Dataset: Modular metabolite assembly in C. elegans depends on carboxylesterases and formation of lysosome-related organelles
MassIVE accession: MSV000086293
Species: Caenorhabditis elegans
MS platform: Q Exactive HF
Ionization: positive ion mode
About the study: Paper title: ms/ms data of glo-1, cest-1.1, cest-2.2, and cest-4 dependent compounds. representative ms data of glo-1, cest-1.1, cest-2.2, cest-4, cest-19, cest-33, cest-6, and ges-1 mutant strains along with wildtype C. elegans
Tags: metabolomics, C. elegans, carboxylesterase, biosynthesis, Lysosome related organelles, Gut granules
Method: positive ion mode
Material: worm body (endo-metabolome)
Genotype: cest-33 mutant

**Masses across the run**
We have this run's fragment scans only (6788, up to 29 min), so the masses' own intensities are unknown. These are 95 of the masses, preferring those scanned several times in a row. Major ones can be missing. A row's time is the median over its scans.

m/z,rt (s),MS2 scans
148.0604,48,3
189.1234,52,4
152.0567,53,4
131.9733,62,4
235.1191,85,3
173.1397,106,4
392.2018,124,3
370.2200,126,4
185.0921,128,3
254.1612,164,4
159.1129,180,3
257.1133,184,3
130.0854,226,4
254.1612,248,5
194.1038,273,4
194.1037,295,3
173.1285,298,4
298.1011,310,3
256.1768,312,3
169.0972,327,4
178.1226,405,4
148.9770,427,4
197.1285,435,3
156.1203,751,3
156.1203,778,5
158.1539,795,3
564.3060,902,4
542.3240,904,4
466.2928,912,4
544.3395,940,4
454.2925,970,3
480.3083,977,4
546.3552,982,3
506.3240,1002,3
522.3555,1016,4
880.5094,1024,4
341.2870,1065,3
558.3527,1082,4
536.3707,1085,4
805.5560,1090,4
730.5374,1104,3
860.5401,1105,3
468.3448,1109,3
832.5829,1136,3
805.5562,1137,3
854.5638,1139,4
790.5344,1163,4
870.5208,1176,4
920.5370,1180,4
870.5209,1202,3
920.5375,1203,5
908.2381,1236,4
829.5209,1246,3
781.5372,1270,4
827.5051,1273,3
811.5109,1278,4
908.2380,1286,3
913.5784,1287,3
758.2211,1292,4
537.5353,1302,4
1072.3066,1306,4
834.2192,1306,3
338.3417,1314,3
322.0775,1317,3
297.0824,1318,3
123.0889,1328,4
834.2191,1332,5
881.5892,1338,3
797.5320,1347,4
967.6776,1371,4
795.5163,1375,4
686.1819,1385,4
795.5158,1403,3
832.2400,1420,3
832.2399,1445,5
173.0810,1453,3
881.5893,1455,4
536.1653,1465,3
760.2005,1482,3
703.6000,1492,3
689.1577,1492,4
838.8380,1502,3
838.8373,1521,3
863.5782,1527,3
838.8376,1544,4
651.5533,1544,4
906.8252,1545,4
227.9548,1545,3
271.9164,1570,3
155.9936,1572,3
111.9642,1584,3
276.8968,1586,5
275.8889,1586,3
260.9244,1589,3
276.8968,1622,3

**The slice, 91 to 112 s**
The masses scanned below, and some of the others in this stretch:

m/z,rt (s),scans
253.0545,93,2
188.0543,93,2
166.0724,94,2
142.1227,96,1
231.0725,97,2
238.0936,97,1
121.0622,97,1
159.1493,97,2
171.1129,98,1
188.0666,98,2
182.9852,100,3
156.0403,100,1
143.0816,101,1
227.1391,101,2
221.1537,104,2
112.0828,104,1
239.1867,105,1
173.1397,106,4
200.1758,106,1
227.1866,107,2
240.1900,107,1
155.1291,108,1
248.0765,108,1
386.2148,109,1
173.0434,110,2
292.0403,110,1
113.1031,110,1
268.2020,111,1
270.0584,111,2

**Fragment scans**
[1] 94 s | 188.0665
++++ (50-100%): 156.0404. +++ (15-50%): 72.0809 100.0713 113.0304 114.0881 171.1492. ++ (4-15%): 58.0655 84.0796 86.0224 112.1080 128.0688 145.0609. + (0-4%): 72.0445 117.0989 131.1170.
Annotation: Best ion formula, uncertain: C6H10N3O4+. This spectrum alone may not be enough to confirm it.

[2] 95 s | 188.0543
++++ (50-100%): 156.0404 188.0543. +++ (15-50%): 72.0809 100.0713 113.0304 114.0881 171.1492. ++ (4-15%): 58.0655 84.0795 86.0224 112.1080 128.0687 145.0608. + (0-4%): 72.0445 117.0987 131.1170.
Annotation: Ion formula C6H7N5NaO+; adduct and structure open. This ion alone may not settle the call.

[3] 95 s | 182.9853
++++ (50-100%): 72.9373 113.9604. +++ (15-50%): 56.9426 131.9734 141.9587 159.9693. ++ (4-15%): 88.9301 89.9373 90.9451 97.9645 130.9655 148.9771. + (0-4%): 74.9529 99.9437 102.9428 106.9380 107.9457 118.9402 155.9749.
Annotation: Likely inorganic or metal-containing ion.

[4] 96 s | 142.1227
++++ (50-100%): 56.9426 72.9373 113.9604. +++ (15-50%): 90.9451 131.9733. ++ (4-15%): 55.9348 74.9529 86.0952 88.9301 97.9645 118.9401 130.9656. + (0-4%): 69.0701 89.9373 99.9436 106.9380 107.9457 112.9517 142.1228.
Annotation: Likely inorganic or metal-containing ion.

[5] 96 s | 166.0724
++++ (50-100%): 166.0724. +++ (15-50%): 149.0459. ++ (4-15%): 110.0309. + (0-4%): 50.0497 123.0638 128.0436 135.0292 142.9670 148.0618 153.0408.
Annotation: Ion formula C6H8N5O+; adduct and structure open. This scan alone may not settle the call.

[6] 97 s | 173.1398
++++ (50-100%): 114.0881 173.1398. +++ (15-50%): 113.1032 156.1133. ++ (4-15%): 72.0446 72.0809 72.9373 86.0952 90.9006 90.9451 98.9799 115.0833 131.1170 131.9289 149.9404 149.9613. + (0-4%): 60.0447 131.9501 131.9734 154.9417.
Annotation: Best ion formula, uncertain: C7H17N4O+. This spectrum alone may not be enough to confirm it. Some main peaks are unassigned, so the spectrum may be mixed.

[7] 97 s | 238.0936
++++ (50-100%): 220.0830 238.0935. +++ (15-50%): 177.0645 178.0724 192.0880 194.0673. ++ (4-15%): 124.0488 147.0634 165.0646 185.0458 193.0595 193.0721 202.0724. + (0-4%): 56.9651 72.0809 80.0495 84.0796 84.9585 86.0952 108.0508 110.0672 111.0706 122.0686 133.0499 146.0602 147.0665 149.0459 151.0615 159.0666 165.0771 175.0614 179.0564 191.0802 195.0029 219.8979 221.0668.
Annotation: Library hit: Biopterin; C9H11N5O3; [M+H]+; c1(N)nc(=O)c2nc(C(O)C(C)O)cnc2[nH]1. (Pteridines and derivatives).
Peak formulas, by exact mass: 238.0935 = C9H12N5O3+ precursor | 165.0646 = C8H9N2O2+ (CH3N3O lost) | 124.0488 = C5H6N3O+ | 80.0495 = C5H6N+

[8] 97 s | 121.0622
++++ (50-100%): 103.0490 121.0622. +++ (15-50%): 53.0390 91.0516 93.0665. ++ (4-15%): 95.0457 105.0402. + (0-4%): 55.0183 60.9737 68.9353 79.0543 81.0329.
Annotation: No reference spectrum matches. No confident formula. Mass differences fit CO to 93.0665, CH2O to 91.0516.

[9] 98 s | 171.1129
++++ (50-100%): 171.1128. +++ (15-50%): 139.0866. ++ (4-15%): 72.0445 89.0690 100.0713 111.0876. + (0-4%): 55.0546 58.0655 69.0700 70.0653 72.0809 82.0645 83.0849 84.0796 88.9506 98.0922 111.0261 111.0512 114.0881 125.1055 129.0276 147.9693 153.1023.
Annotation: Ion C8H15N2O2+, likely [M+H]+ of C8H14N2O2; structure open.
Peak formulas, by exact mass: 171.1128 = C8H15N2O2+ precursor | 139.0866 = C7H11N2O+ (CH4O lost) | 84.0796 = C5H10N+ (C3H5NO2 lost) | 83.0849 = C6H11+ (C2H4N2O2 lost) | 82.0645 = C5H8N+ (C3H7NO2 lost) | 72.0445 = C3H6NO+ (C5H9NO lost) | 70.0653 = C4H8N+ | 69.0700 = C5H9+ | 55.0546 = C4H7+

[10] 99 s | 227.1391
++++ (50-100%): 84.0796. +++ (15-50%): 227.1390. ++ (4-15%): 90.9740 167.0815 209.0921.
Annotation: Best ion formula, uncertain: C11H19N2O3+. This scan alone may not settle the call.
Peak formulas, by exact mass: 227.1390 = C11H19N2O3+ precursor | 84.0796 = C5H10N+

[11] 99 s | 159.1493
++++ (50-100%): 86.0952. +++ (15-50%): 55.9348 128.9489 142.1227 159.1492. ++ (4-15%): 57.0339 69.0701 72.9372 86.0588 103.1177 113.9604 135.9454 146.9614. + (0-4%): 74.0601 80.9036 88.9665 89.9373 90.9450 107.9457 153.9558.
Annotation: Likely C3:0 Cadaverine, CCC(=O)NCCCCCN (C8H18N2O, [M+H]+).
Structure candidates for C8H18N2O [M+H]+, most likely first: C3:0 Cadaverine, CCC(=O)NCCCCCN 0.82 | not listed 0.18
Peak formulas, by exact mass: 159.1492 = C8H19N2O+ precursor | 86.0952 = C5H12N+ (*CCCCCN) | 86.0588 = C4H8NO+ (*CNC(=O)CC) | 69.0701 = C5H9+ (C3H10N2O lost) | 57.0339 = C3H5O+

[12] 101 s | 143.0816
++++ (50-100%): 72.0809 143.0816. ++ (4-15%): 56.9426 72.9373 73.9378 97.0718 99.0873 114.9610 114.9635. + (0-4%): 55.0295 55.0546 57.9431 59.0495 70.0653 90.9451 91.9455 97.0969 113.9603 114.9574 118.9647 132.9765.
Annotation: Ion C6H11N2O2+, likely [M+H]+ of C6H10N2O2; structure open. This scan alone may not settle the call.
Peak formulas, by exact mass: 143.0816 = C6H11N2O2+ precursor | 72.0809 = C4H10N+ (C2HNO2 lost)

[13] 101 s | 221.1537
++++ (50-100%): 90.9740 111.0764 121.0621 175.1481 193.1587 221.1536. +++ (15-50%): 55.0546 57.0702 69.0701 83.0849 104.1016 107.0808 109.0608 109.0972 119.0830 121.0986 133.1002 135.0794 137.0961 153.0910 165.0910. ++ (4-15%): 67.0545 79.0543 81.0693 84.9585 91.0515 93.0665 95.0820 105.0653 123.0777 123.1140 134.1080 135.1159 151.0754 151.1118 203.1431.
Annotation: Best ion formula, uncertain: C14H21O2+. This spectrum alone may not be enough to confirm it.

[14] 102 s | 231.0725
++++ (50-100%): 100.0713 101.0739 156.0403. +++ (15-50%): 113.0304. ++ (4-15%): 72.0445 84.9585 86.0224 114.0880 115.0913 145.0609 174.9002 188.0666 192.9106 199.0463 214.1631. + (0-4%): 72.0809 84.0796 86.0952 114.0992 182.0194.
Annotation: Best ion formula, uncertain: C7H11N4O5+. This ion alone may not settle the call.

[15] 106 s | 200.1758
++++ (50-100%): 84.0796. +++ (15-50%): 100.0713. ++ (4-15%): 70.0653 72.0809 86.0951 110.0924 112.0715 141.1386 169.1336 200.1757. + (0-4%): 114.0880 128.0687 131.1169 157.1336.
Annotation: Ion formula C10H22N3O+; adduct and structure open.
Peak formulas, by exact mass: 200.1757 = C10H22N3O+ precursor | 141.1386 = C8H17N2+ (C2H5NO lost) | 86.0951 = C5H12N+ | 84.0796 = C5H10N+ | 72.0809 = C4H10N+ | 70.0653 = C4H8N+

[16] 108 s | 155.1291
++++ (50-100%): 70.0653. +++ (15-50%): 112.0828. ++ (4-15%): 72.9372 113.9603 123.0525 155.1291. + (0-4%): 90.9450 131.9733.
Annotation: Ion formula C7H15N4+; adduct and structure open. This ion alone may not settle the call.
Peak formulas, by exact mass: 155.1291 = C7H15N4+ precursor | 70.0653 = C4H8N+ (C3H7N3 lost)

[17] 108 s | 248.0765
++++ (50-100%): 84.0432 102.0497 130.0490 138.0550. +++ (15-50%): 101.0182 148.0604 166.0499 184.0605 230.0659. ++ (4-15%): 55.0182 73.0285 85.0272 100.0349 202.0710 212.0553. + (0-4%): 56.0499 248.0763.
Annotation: [M+H]+ of C9H13NO7; best candidate, uncertain: N(2)-Succinylglutamate, O=C(O)CCC(=O)NC(CCC(=O)O)C(=O)O. This ion alone may not settle the call.
Peak formulas, by exact mass: 248.0763 = C9H14NO7+ precursor | 138.0550 = C7H8NO2+ | 130.0490 = C5H8NO3+ | 85.0272 = C4H5O2+ | 84.0432 = C4H6NO+ | 73.0285 = C3H5O2+ | 55.0182 = C3H3O+

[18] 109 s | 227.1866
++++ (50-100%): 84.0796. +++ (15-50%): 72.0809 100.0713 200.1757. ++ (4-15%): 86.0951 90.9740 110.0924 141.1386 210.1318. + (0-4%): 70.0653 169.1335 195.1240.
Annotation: Best ion formula, uncertain: C11H23N4O+. This spectrum alone may not be enough to confirm it.
Peak formulas, by exact mass: 141.1386 = C8H17N2+ (C3H6N2O lost) | 86.0951 = C5H12N+ | 84.0796 = C5H10N+ | 72.0809 = C4H10N+

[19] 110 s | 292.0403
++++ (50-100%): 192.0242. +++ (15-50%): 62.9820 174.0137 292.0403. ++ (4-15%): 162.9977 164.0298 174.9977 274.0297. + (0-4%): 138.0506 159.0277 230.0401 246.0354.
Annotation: Comes out with scan 17, and together they fit one molecule, C9H13NO7, as [M+H]+ there and [M+2Na-H]+ here. Without that clue: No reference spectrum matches. Tentative formulas, best first: C8H10N3O9+ 0.27. Mass differences fit C5H7NO3 to 162.9977.

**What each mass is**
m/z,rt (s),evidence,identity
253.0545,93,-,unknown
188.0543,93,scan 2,probably C6H7N5NaO+
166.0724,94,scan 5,probably C6H8N5O+
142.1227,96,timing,probably [M+H-NH3]+ of the molecule that gives 159.1493 (likely C3:0 Cadaverine)
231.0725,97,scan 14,tentatively C7H11N4O5+
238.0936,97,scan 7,"putatively Biopterin, C9H11N5O3 [M+H]+"
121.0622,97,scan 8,unknown
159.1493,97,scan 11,"likely C3:0 Cadaverine, C8H18N2O [M+H]+"
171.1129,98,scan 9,probably C8H14N2O2 [M+H]+
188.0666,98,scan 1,tentatively C6H10N3O4+
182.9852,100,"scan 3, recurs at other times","probably an inorganic or metal-containing ion (perhaps background, or a peak's tail)"
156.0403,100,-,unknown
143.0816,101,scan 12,probably C6H10N2O2 [M+H]+
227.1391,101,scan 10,tentatively C11H19N2O3+
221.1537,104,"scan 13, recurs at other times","tentatively C14H21O2+ (perhaps background, or a peak's tail)"
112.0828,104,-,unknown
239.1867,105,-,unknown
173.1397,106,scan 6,tentatively C7H17N4O+ (the spectrum may be mixed)
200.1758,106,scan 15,C10H22N3O+
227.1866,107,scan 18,tentatively C11H23N4O+
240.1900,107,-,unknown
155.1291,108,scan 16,probably C7H15N4+
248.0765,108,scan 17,"tentatively N(2)-Succinylglutamate, C9H13NO7 [M+H]+"
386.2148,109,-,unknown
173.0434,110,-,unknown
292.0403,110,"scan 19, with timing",probably [M+2Na-H]+ of the molecule that gives 248.0765 (tentatively N(2)-Succinylglutamate)
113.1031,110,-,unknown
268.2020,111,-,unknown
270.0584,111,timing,probably [M+Na]+ of the molecule that gives 248.0765 (tentatively N(2)-Succinylglutamate)

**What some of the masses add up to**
- At 97 s, 2 masses probably come from one molecule, likely C3:0 Cadaverine (C8H18N2O): 159.1493 [M+H]+ and 142.1227 [M+H-NH3]+.
- At 108 s, 3 masses probably come from one molecule, tentatively N(2)-Succinylglutamate (C9H13NO7): 248.0765 [M+H]+, 270.0584 [M+Na]+ and 292.0403 [M+2Na-H]+.